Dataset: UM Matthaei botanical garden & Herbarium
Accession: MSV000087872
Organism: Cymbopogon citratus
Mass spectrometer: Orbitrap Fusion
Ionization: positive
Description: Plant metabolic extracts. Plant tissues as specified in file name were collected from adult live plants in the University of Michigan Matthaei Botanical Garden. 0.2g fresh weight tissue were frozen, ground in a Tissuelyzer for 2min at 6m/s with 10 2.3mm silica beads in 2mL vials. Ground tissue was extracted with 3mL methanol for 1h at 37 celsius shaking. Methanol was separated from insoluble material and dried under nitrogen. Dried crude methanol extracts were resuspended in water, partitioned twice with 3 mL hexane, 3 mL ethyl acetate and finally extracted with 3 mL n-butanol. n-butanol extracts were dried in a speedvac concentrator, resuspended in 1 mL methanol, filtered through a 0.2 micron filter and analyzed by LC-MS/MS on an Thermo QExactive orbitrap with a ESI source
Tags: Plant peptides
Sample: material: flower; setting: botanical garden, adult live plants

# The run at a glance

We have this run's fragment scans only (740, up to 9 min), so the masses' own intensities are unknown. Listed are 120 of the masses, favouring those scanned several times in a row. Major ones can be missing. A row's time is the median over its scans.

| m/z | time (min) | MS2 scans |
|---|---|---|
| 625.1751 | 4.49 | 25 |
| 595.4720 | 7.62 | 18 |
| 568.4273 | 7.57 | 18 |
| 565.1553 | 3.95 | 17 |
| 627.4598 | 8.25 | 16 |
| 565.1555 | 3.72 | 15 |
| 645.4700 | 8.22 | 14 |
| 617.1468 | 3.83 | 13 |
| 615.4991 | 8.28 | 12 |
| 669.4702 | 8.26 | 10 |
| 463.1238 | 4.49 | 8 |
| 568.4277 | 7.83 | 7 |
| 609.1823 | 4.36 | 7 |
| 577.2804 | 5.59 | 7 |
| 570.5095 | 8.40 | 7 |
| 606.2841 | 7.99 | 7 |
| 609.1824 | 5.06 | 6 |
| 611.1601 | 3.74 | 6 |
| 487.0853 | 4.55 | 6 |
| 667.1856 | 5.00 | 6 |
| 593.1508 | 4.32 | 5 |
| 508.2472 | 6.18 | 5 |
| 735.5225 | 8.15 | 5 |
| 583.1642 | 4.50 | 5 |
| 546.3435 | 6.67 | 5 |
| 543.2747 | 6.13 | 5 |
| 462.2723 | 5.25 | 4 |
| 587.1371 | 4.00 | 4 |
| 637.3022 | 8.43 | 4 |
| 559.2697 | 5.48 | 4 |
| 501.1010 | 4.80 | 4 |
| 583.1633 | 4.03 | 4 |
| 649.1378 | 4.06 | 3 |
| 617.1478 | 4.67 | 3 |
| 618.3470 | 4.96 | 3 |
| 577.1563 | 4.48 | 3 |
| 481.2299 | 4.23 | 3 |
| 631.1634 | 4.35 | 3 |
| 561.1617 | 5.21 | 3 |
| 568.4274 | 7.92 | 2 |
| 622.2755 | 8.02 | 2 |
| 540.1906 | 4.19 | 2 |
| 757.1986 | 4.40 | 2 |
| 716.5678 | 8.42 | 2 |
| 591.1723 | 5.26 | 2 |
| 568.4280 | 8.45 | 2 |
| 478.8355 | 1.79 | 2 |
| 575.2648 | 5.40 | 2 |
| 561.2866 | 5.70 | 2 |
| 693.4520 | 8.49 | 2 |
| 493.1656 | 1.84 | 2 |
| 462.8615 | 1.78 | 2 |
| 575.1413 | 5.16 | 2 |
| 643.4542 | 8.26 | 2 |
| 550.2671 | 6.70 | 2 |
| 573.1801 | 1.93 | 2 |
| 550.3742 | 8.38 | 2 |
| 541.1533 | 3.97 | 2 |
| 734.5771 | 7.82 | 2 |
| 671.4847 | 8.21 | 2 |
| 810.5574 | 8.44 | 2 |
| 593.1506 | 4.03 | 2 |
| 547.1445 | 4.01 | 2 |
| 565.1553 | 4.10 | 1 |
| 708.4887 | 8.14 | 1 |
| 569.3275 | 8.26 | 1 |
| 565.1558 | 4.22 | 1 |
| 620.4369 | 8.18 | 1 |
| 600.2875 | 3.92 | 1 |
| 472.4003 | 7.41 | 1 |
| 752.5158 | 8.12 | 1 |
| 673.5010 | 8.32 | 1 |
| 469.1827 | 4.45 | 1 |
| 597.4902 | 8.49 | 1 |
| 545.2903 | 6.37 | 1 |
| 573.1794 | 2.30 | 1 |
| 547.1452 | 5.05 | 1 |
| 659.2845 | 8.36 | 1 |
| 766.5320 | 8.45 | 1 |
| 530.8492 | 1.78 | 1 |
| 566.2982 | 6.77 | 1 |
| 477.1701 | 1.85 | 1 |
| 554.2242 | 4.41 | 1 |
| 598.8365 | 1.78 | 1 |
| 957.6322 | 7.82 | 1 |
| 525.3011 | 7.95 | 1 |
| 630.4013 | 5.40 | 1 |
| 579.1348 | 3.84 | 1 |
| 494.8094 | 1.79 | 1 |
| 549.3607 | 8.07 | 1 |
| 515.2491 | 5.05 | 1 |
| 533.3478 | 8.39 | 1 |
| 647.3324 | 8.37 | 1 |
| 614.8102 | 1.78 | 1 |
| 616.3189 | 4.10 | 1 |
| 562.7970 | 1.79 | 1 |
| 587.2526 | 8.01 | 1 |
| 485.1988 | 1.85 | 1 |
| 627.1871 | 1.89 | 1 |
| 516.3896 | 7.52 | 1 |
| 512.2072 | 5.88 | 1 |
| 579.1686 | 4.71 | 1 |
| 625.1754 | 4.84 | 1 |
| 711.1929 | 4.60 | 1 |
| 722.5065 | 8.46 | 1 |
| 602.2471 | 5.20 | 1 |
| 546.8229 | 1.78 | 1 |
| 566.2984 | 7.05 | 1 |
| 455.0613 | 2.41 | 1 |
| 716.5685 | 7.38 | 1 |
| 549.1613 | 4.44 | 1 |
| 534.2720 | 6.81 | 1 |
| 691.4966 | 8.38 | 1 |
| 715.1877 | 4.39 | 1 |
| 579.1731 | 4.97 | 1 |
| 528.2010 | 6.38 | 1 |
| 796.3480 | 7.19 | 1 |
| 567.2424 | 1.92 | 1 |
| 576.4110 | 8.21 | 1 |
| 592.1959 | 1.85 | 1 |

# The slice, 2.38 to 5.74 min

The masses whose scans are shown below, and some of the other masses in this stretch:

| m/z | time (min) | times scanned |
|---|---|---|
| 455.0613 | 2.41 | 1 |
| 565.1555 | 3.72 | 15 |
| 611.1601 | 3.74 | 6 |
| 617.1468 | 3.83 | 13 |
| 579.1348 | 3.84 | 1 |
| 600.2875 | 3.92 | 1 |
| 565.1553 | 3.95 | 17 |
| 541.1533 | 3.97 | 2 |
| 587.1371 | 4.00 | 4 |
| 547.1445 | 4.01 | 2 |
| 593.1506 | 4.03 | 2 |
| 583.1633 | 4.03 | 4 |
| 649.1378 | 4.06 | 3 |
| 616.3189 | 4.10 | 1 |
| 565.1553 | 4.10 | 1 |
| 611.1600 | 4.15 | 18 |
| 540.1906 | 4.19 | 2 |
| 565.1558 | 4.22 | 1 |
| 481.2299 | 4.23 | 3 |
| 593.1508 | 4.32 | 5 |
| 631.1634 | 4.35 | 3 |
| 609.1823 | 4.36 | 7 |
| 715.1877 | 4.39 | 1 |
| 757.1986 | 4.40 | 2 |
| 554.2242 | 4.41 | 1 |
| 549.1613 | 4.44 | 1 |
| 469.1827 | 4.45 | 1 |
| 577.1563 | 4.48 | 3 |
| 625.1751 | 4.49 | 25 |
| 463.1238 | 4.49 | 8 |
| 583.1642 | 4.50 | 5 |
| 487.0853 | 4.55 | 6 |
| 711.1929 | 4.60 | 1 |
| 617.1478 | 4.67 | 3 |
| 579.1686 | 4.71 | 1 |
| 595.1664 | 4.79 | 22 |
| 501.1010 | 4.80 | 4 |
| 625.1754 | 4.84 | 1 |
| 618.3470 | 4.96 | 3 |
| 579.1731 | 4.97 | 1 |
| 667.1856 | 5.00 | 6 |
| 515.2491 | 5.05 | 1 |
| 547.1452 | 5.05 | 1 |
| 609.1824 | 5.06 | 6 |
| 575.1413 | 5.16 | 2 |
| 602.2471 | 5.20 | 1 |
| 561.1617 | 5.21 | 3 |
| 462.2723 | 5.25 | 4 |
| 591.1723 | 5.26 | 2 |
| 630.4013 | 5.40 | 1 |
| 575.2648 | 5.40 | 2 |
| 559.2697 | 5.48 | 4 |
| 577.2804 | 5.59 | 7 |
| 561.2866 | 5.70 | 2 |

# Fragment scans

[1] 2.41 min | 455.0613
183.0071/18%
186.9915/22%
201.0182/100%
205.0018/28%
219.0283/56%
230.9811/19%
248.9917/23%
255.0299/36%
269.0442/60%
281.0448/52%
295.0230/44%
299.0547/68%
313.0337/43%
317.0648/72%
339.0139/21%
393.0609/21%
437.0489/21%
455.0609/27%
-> Ion formula probably C22H15O11+.
Peak assignments:
- m/z 455.0609 C22H15O11+ (precursor)
- m/z 437.0489 C22H13O10+ (loss of H2O)
- m/z 393.0609 C21H13O8+ (loss of CH2O3)
- m/z 313.0337 C16H9O7+ (loss of C6H6O4)
- m/z 299.0547 C16H11O6+ (loss of C6H4O5)
- m/z 281.0448 C16H9O5+ (loss of C6H6O6)
- m/z 269.0442 C15H9O5+ (loss of C7H6O6)
- m/z 219.0283 C11H7O5+

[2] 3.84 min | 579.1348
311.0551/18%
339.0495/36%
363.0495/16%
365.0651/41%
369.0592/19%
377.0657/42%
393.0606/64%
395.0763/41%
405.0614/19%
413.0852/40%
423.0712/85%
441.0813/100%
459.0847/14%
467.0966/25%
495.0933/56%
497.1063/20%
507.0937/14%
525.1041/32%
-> C26H27O15+; most likely C26H26O15 as [M+H]+. No structure assigned. Likely class: Flavonoids.
Peak assignments:
- m/z 525.1041 C26H21O12+ (loss of 3 H2O)
- m/z 507.0937 C26H19O11+
- m/z 497.1063 C25H21O11+
- m/z 495.0933 C25H19O11+
- m/z 467.0966 C24H19O10+
- m/z 441.0813 C22H17O10+ (loss of C4H10O5)
- m/z 413.0852 C21H17O9+ (loss of C5H10O6)
- m/z 395.0763 C21H15O8+ (loss of C5H12O7)
- m/z 369.0592 C19H13O8+
- m/z 365.0651 C20H13O7+
- m/z 339.0495 C18H11O7+
- m/z 311.0551 C17H11O6+

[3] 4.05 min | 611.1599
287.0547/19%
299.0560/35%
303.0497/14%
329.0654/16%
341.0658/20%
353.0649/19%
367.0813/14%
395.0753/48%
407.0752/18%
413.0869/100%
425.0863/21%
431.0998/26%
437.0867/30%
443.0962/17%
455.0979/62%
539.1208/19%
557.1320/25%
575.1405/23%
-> Ion formula C27H31O16+; adduct and structure open.
Peak assignments:
- m/z 575.1405 C27H27O14+ (loss of 2 H2O)
- m/z 557.1320 C27H25O13+ (loss of 3 H2O)
- m/z 539.1208 C27H23O12+
- m/z 443.0962 C22H19O10+ (loss of C5H12O6)
- m/z 431.0998 C21H19O10+ (loss of C6H12O6)
- m/z 413.0869 C21H17O9+ (loss of C6H14O7)
- m/z 367.0813 C20H15O7+
- m/z 353.0649 C19H13O7+
- m/z 341.0658 C18H13O7+
- m/z 329.0654 C17H13O7+
- m/z 303.0497 C15H11O7+
- m/z 299.0560 C16H11O6+
- m/z 287.0547 C15H11O6+

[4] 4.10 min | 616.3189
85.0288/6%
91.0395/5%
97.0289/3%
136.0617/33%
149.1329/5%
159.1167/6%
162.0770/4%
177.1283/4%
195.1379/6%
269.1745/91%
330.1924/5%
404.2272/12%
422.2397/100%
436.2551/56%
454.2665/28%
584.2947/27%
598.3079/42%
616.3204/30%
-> Ranked ion formulas (unconfirmed): C26H50NO15+ 0.84. Top candidate: [M+H]+ of C26H49NO15. Assuming C26H50NO15+: peaks explained: 598.3079 C26H48NO14+, 584.2947 C25H46NO14+, 454.2665 C20H40NO10+, 436.2551 C20H38NO9+, 422.2397 C19H36NO9+, 404.2272 C19H34NO8+, 330.1924 C16H28NO6+, 269.1745 C15H25O4+, 195.1379 C12H19O2+, 159.1167 C12H15+, 149.1329 C11H17+, 91.0395 C3H7O3+, 85.0288 C4H5O2+. Neutral losses: H2O to 598.3079, CH4O to 584.2947, C6H10O5 to 454.2665, C6H12O6 to 436.2551.

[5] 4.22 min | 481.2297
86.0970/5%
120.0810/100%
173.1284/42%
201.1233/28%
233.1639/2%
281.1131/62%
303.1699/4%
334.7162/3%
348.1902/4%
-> C22H33N4O8+; most likely C22H32N4O8 as [M+H]+. No structure assigned. Likely class: Polypeptides.
Ranked candidates for C22H32N4O8 [M+H]+:
- CC(C)CC(NC(=O)C(N)CO)C(=O)NC(Cc1ccccc1)C(=O)NC(CC(=O)O)C(=O)O (in silico): 15%
- CCC(C)C(NC(=O)C(N)CO)C(=O)NC(Cc1ccccc1)C(=O)NC(CC(=O)O)C(=O)O (in silico): 6%
- not listed: 79%
Peak assignments:
- m/z 303.1699 C17H23N2O3+ (loss of C5H10N2O5)
- m/z 281.1131 C13H17N2O5+
- m/z 201.1233 C9H17N2O3+
- m/z 173.1284 C8H17N2O2+
- m/z 120.0810 C8H10N+
- m/z 86.0970 C5H12N+

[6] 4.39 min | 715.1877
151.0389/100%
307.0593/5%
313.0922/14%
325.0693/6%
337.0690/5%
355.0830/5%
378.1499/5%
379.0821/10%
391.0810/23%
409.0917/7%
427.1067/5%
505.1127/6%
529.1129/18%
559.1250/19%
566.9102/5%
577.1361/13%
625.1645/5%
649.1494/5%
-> C34H35O17+; most likely C34H34O17 as [M+H]+. No structure assigned. Likely class: Flavonoids.
Ranked candidates for C34H34O17 [M+H]+:
- COc1cc(C(=O)OC2C(c3c(O)c(C4OCC(O)C(O)C4O)c(O)c4c(=O)cc(-c5ccc(O)cc5)oc34)OC(CO)C(O)C2O)ccc1O (in silico): 7%
- COc1cc(C(=O)OC2C(c3c(O)c(C4OC(CO)C(O)C(O)C4O)c(O)c4c(=O)cc(-c5ccc(O)cc5)oc34)OCC(O)C2O)ccc1O (in silico): 3%
- not listed: 90%
Peak assignments:
- m/z 577.1361 C30H25O12+ (loss of C4H10O5)
- m/z 505.1127 C27H21O10+
- m/z 427.1067 C15H23O14+
- m/z 409.0917 C22H17O8+
- m/z 391.0810 C22H15O7+
- m/z 379.0821 C21H15O7+
- m/z 355.0830 C19H15O7+
- m/z 325.0693 C18H13O6+
- m/z 313.0922 C14H17O8+
- m/z 307.0593 C18H11O5+
- m/z 151.0389 C8H7O3+

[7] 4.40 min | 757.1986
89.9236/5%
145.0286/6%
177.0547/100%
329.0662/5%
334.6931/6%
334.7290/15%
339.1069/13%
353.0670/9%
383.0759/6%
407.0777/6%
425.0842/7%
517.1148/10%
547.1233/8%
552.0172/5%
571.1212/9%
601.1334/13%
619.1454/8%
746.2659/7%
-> C36H37O18+; most likely C36H36O18 as [M+H]+. No structure assigned. Likely class: Flavonoids.
Peak assignments:
- m/z 619.1454 C32H27O13+ (loss of C4H10O5)
- m/z 547.1233 C29H23O11+
- m/z 517.1148 C28H21O10+
- m/z 407.0777 C22H15O8+
- m/z 383.0759 C20H15O8+
- m/z 353.0670 C19H13O7+
- m/z 339.1069 C16H19O8+
- m/z 329.0662 C17H13O7+
- m/z 177.0547 C10H9O3+
- m/z 145.0286 C9H5O2+

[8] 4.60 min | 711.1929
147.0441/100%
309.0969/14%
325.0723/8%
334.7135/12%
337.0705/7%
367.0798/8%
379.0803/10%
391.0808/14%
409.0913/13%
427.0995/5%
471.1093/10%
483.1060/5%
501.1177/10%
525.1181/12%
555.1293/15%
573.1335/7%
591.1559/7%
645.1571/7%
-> C35H35O16+; most likely C35H34O16 as [M+H]+. No structure assigned.
Peak assignments:
- m/z 501.1177 C28H21O9+
- m/z 483.1060 C28H19O8+
- m/z 471.1093 C27H19O8+
- m/z 409.0913 C22H17O8+
- m/z 391.0808 C22H15O7+
- m/z 379.0803 C21H15O7+
- m/z 367.0798 C20H15O7+
- m/z 337.0705 C19H13O6+
- m/z 325.0723 C18H13O6+
- m/z 309.0969 C15H17O7+
- m/z 147.0441 C9H7O2+

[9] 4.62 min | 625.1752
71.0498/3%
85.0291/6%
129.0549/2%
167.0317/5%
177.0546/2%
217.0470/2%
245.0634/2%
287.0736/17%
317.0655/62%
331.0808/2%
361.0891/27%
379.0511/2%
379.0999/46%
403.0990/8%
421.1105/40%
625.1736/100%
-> C26H34NaO16+; most likely C26H34O16 as [M+Na]+. No structure assigned.
Peak assignments:
- m/z 625.1736 C26H34NaO16+ (precursor)
- m/z 421.1105 C18H22NaO10+
- m/z 403.0990 C18H20NaO9+
- m/z 379.0999 C16H20NaO9+
- m/z 361.0891 C16H18NaO8+
- m/z 317.0655 C16H13O7+
- m/z 287.0736 C10H16NaO8+
- m/z 167.0317 C6H8NaO4+
- m/z 85.0291 C4H5O2+
- m/z 71.0498 C4H7O+

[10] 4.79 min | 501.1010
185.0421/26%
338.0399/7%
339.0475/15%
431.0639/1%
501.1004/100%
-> [M+Na]+ of C22H22O12; a weak lead is Isorhamnetin-3-O-glucoside, COc1cc(-c2oc3cc(O)cc(O)c3c(=O)c2OC2OC(CO)C(O)C(O)C2O)ccc1O or something close to it.
Peak assignments:
- m/z 501.1004 C22H22NaO12+ (precursor)
- m/z 339.0475 C16H12NaO7+ (loss of C6H10O5)
- m/z 338.0399 C16H11NaO7+•
- m/z 185.0421 C6H10NaO5+

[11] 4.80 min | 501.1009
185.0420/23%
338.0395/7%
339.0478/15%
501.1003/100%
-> [M+Na]+ of C22H22O12; a weak lead is Isorhamnetin-3-O-glucoside, COc1cc(-c2oc3cc(O)cc(O)c3c(=O)c2OC2OC(CO)C(O)C(O)C2O)ccc1O or something close to it. Likely class: Flavonoids.
Peak assignments:
- m/z 501.1003 C22H22NaO12+ (precursor)
- m/z 339.0478 C16H12NaO7+ (loss of C6H10O5)
- m/z 338.0395 C16H11NaO7+•
- m/z 185.0420 C6H10NaO5+

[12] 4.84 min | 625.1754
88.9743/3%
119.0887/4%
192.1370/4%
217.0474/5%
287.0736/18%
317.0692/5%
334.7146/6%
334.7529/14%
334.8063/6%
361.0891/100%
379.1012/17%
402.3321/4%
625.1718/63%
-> C26H34NaO16+; most likely C26H34O16 as [M+Na]+. No structure assigned. Likely class: Cinnamic acids and derivatives.
Peak assignments:
- m/z 625.1718 C26H34NaO16+ (precursor)
- m/z 361.0891 C16H18NaO8+
- m/z 287.0736 C10H16NaO8+
- m/z 217.0474 C10H10NaO4+

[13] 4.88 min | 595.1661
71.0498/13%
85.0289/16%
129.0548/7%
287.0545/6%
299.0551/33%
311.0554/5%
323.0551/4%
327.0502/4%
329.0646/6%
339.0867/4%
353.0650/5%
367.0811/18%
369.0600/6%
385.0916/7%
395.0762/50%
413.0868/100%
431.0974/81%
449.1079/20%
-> Ion formula C27H31O15+; adduct and structure open. A better scan would help confirm this.
Peak assignments:
- m/z 449.1079 C21H21O11+ (loss of C6H10O4)
- m/z 431.0974 C21H19O10+ (loss of C6H12O5)
- m/z 413.0868 C21H17O9+ (loss of C6H14O6)
- m/z 385.0916 C20H17O8+
- m/z 369.0600 C19H13O8+
- m/z 367.0811 C20H15O7+
- m/z 353.0650 C19H13O7+
- m/z 329.0646 C17H13O7+
- m/z 327.0502 C17H11O7+
- m/z 311.0554 C17H11O6+
- m/z 299.0551 C16H11O6+
- m/z 287.0545 C15H11O6+
- m/z 129.0548 C6H9O3+
- m/z 85.0289 C4H5O2+
- m/z 71.0498 C4H7O+

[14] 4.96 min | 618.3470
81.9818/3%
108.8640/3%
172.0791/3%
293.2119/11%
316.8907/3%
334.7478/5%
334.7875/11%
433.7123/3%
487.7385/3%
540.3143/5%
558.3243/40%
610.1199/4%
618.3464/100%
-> Ion formula probably C28H53NNaO12+. Another ion of the same compound would help confirm this.
Peak assignments:
- m/z 618.3464 C28H53NNaO12+ (precursor)
- m/z 558.3243 C26H49NNaO10+ (loss of C2H4O2)
- m/z 540.3143 C26H47NNaO9+ (loss of C2H6O3)
- m/z 293.2119 C18H29O3+

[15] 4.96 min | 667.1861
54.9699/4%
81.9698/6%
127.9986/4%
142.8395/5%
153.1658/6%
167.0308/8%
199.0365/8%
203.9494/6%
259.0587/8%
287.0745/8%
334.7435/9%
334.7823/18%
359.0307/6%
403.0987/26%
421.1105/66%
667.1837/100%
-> [M+Na]+ of C28H36O17; a weak lead is COc1cc(C=CC(=O)OC2C(O)C(CO)OC2(COC(C)=O)OC2OC(COC(C)=O)C(O)C(O)C2OC(C)=O)ccc1O or something close to it.
Peak assignments:
- m/z 667.1837 C28H36NaO17+ (precursor)
- m/z 421.1105 C18H22NaO10+
- m/z 403.0987 C18H20NaO9+
- m/z 287.0745 C10H16NaO8+
- m/z 259.0587 C12H12NaO5+
- m/z 199.0365 C10H8NaO3+
- m/z 167.0308 C6H8NaO4+

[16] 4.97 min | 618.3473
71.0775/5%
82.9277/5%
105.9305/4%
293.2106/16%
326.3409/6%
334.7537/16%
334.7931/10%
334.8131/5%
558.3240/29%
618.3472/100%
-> C28H53NNaO12+; most likely C28H53NO12 as [M+Na]+. No structure assigned. Another ion of the same compound would help confirm this.
Peak assignments:
- m/z 618.3472 C28H53NNaO12+ (precursor)
- m/z 558.3240 C26H49NNaO10+ (loss of C2H4O2)
- m/z 326.3409 C21H44NO+
- m/z 293.2106 C18H29O3+

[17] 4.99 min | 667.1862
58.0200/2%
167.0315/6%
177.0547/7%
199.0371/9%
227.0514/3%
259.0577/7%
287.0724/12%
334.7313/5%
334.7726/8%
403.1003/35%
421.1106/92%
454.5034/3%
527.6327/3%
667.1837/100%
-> [M+Na]+ of C28H36O17; a weak lead is COc1cc(C=CC(=O)OC2C(O)C(CO)OC2(COC(C)=O)OC2OC(COC(C)=O)C(O)C(O)C2OC(C)=O)ccc1O or something close to it. Likely class: Carboxylic acids and derivatives.
Peak assignments:
- m/z 667.1837 C28H36NaO17+ (precursor)
- m/z 421.1106 C18H22NaO10+
- m/z 403.1003 C18H20NaO9+
- m/z 259.0577 C12H12NaO5+
- m/z 199.0371 C10H8NaO3+
- m/z 177.0547 C10H9O3+
- m/z 167.0315 C6H8NaO4+

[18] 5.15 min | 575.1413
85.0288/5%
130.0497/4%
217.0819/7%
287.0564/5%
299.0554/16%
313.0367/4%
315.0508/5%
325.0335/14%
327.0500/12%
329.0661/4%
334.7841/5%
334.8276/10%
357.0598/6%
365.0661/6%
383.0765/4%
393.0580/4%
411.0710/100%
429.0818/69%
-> C27H27O14+; most likely C27H26O14 as [M+H]+. No structure assigned. Likely class: Flavonoids.
Peak assignments:
- m/z 429.0818 C21H17O10+ (loss of C6H10O4)
- m/z 411.0710 C21H15O9+ (loss of C6H12O5)
- m/z 383.0765 C20H15O8+ (loss of C7H12O6)
- m/z 365.0661 C20H13O7+
- m/z 357.0598 C18H13O8+
- m/z 327.0500 C17H11O7+
- m/z 325.0335 C17H9O7+
- m/z 315.0508 C16H11O7+
- m/z 299.0554 C16H11O6+
- m/z 287.0564 C15H11O6+
- m/z 85.0288 C4H5O2+

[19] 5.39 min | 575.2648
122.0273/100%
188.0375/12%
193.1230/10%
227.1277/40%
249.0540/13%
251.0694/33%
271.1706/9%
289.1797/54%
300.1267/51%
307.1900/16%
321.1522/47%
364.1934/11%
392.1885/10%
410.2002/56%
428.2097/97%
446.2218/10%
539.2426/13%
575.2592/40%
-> Neutral losses: 2 H2O to 539.2426.

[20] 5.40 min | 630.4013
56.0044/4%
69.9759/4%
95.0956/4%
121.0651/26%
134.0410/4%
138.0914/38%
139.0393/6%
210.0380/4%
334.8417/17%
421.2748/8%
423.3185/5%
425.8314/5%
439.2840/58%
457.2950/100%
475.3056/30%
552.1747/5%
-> Ion formula probably C36H56NO8+.
Peak assignments:
- m/z 475.3056 C28H43O6+ (loss of C8H13NO2)
- m/z 457.2950 C28H41O5+ (loss of C8H15NO3)
- m/z 439.2840 C28H39O4+ (loss of C8H17NO4)
- m/z 421.2748 C28H37O3+
- m/z 139.0393 C7H7O3+
- m/z 121.0651 C8H9O+

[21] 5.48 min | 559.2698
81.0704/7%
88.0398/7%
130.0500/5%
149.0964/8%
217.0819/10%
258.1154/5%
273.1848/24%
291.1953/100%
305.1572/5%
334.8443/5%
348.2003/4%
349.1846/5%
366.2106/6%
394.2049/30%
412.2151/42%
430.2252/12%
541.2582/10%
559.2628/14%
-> Ion C25H33F2N10O3+; neutral C25H32F2N10O3, RDBE 14; structure open.
Peak assignments:
- m/z 541.2582 C25H31F2N10O2+ (loss of H2O)
- m/z 430.2252 C22H29FN5O3+ (loss of C3H4FN5)
- m/z 348.2003 C18H24F2N5+
- m/z 217.0819 C14H11F2+
- m/z 130.0500 C5H8NO3+
- m/z 88.0398 C3H6NO2+
- m/z 81.0704 C6H9+

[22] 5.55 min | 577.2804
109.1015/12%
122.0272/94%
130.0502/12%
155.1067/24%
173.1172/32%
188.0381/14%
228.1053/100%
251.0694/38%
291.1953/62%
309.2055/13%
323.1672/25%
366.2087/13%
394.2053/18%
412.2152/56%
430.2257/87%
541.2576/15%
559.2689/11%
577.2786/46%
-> Neutral losses: H2O to 559.2689. By mass alone: 130.0502 C5H8NO3+, 109.1015 C8H13+.

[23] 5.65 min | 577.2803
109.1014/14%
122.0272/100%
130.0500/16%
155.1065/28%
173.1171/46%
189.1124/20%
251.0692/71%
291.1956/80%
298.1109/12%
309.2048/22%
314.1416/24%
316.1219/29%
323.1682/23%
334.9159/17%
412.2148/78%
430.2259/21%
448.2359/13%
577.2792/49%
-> By mass alone: 130.0500 C5H8NO3+, 109.1014 C8H13+.

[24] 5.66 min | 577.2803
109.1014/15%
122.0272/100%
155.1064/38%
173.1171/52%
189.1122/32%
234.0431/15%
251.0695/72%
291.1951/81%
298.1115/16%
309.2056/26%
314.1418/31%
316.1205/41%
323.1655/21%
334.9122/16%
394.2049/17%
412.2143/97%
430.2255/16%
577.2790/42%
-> By mass alone: 109.1014 C8H13+.

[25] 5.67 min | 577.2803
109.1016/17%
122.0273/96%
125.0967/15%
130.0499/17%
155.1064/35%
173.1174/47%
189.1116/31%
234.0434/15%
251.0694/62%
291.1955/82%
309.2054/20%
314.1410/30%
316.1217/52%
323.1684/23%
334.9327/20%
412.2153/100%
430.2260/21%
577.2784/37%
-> By mass alone: 130.0499 C5H8NO3+, 125.0967 C8H13O+, 109.1016 C8H13+.

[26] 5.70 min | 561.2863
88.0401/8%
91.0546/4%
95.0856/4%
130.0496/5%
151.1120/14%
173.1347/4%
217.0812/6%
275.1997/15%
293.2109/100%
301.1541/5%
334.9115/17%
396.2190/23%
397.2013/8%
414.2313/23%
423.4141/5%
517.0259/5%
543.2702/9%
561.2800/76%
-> By mass alone: 151.1120 C10H15O+, 130.0496 C5H8NO3+, 88.0401 C3H6NO2+.

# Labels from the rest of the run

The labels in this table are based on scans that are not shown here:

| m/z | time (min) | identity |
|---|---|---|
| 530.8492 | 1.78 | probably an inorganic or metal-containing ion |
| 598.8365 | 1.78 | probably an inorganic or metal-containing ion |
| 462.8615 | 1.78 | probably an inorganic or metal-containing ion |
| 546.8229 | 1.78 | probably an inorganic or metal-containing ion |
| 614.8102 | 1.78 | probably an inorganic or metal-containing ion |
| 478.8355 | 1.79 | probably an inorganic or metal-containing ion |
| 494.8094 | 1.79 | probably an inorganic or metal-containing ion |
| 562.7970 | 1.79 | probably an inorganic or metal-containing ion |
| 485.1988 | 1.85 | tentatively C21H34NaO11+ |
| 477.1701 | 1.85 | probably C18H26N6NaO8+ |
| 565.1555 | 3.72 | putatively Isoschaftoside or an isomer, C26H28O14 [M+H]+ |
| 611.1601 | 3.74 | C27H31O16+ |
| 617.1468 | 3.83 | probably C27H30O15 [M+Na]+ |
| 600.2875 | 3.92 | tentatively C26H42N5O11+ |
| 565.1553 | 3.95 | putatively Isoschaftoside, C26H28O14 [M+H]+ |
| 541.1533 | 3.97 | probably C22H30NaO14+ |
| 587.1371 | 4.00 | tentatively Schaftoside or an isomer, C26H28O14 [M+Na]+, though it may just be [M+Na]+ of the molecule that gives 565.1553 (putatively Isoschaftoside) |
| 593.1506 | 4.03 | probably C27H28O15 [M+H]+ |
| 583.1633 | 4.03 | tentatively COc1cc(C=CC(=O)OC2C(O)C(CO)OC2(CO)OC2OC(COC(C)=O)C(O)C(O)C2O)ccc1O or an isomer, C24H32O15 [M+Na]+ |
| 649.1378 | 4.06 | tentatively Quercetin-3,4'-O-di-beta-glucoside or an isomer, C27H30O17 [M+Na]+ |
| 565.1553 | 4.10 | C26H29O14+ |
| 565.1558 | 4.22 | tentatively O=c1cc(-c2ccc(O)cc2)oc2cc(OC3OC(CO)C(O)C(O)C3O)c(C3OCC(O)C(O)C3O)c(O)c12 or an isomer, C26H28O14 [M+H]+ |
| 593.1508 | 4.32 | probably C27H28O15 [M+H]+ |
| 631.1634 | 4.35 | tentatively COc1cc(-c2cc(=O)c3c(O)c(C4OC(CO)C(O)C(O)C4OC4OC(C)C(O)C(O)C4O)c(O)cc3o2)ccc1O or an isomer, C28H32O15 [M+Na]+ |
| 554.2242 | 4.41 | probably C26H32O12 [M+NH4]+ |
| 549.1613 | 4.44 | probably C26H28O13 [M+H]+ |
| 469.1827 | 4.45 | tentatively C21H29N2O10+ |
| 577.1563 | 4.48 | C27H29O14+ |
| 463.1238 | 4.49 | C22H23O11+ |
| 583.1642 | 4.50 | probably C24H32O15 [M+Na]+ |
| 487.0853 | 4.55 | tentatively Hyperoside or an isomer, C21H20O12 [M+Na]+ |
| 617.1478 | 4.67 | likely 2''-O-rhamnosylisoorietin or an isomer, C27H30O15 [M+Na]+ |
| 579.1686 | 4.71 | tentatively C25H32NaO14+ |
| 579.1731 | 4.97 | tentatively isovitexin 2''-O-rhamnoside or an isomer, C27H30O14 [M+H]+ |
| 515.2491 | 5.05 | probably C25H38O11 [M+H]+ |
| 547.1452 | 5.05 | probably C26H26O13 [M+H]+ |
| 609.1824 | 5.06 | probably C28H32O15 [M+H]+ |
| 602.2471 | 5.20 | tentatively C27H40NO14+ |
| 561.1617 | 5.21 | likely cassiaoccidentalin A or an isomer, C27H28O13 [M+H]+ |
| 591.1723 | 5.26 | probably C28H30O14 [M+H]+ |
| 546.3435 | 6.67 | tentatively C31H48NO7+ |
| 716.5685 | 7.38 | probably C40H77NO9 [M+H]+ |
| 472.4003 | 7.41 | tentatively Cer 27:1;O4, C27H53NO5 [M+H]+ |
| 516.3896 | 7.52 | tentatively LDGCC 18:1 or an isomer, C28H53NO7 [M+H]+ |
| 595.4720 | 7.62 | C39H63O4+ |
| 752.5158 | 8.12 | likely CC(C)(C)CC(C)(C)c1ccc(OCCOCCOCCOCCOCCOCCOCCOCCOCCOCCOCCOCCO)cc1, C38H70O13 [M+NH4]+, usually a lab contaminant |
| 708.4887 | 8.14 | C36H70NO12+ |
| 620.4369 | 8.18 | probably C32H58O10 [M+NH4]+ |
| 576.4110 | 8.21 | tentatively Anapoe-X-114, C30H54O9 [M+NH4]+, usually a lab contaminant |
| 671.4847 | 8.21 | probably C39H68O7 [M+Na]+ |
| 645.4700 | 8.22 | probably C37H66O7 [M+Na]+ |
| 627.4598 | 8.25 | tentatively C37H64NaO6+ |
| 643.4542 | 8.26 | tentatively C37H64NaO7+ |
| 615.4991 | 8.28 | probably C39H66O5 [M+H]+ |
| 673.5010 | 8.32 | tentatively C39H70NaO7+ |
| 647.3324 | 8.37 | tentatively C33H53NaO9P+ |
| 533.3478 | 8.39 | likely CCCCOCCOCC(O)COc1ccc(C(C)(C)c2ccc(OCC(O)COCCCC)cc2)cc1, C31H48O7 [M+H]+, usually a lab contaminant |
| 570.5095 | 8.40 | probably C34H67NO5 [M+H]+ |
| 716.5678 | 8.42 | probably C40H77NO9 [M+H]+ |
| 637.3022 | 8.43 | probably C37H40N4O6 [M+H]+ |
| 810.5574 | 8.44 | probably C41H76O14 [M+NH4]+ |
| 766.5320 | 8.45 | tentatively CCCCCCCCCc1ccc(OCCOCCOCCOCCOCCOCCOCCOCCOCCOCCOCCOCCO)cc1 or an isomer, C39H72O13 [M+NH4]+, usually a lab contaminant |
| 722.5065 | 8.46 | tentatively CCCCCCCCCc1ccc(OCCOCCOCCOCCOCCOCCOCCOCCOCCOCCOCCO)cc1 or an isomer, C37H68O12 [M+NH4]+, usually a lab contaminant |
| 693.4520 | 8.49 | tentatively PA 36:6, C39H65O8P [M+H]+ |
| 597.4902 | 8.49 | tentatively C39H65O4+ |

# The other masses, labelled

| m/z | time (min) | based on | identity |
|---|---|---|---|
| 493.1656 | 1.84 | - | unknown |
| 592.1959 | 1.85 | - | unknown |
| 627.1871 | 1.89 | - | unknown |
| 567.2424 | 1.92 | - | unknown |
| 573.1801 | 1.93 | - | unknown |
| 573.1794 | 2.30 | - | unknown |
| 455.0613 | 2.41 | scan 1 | tentatively C22H15O11+ |
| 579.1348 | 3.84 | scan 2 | probably C26H26O15 [M+H]+ |
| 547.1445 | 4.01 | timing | probably [M+H-H2O]+ of the molecule that gives 565.1553 (putatively Isoschaftoside) |
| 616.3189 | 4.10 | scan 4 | unknown |
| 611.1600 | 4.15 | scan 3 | C27H31O16+ |
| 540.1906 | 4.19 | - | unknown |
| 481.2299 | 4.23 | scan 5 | probably C22H32N4O8 [M+H]+ |
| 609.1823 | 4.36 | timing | probably [M+H]+ of the molecule that gives 631.1634 (C28H32O15) |
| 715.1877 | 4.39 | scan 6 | probably C34H34O17 [M+H]+ |
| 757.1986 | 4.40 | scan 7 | probably C36H36O18 [M+H]+ |
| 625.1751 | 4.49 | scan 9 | probably C26H34O16 [M+Na]+ |
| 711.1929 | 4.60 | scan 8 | probably C35H34O16 [M+H]+ |
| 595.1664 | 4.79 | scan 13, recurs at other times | probably C27H31O15+ (perhaps background, or a peak's tail) |
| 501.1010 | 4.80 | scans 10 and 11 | tentatively Isorhamnetin-3-O-glucoside or an isomer, C22H22O12 [M+Na]+ |
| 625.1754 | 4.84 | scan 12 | probably C26H34O16 [M+Na]+ |
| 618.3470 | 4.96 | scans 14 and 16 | probably C28H53NO12 [M+Na]+ |
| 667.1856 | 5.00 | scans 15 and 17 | tentatively COc1cc(C=CC(=O)OC2C(O)C(CO)OC2(COC(C)=O)OC2OC(COC(C)=O)C(O)C(O)C2OC(C)=O)ccc1O or an isomer, C28H36O17 [M+Na]+ |
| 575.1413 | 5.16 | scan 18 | probably C27H26O14 [M+H]+ |
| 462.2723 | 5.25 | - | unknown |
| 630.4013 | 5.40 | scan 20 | tentatively C36H56NO8+ |
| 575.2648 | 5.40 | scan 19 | unknown |
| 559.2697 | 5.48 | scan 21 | C25H33F2N10O3+ |
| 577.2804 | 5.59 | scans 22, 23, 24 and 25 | unknown |
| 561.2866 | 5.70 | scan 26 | unknown |
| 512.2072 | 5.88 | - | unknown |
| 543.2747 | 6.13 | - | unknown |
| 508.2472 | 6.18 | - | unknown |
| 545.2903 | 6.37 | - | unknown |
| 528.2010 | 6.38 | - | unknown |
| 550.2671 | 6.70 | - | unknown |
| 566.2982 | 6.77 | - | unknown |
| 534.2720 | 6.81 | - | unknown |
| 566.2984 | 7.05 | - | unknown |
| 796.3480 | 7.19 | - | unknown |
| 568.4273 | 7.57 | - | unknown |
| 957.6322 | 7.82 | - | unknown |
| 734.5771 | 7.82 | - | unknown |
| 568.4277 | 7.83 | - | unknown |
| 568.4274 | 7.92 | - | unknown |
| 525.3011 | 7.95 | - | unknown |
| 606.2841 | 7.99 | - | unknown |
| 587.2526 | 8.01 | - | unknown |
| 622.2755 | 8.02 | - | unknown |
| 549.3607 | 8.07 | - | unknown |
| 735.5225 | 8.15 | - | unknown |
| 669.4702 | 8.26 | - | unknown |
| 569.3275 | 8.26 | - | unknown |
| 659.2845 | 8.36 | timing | probably [M+Na]+ of the molecule that gives 637.3022 (C37H40N4O6) |
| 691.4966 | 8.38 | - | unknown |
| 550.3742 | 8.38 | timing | probably [M+NH4]+ of the molecule that gives 533.3478 (C31H48O7), usually a lab contaminant |
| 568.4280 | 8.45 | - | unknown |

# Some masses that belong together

- At 3.95 min, 2 masses probably come from one molecule, putatively Isoschaftoside (C26H28O14): 565.1553 [M+H]+ and 547.1445 [M+H-H2O]+.
- At 4.35 min, 2 masses probably come from one molecule, tentatively COc1cc(-c2cc(=O)c3c(O)c(C4OC(CO)C(O)C(O)C4OC4OC(C)C(O)C(O)C4O)c(O)cc3o2)ccc1O or an isomer (C28H32O15): 631.1634 [M+Na]+ and 609.1823 [M+H]+.
- At 8.39 min, 2 masses probably come from one molecule, likely CCCCOCCOCC(O)COc1ccc(C(C)(C)c2ccc(OCC(O)COCCCC)cc2)cc1 (C31H48O7), usually a lab contaminant: 533.3478 [M+H]+ and 550.3742 [M+NH4]+.
- At 8.43 min, 2 masses probably come from one molecule, C37H40N4O6: 637.3022 [M+H]+ and 659.2845 [M+Na]+.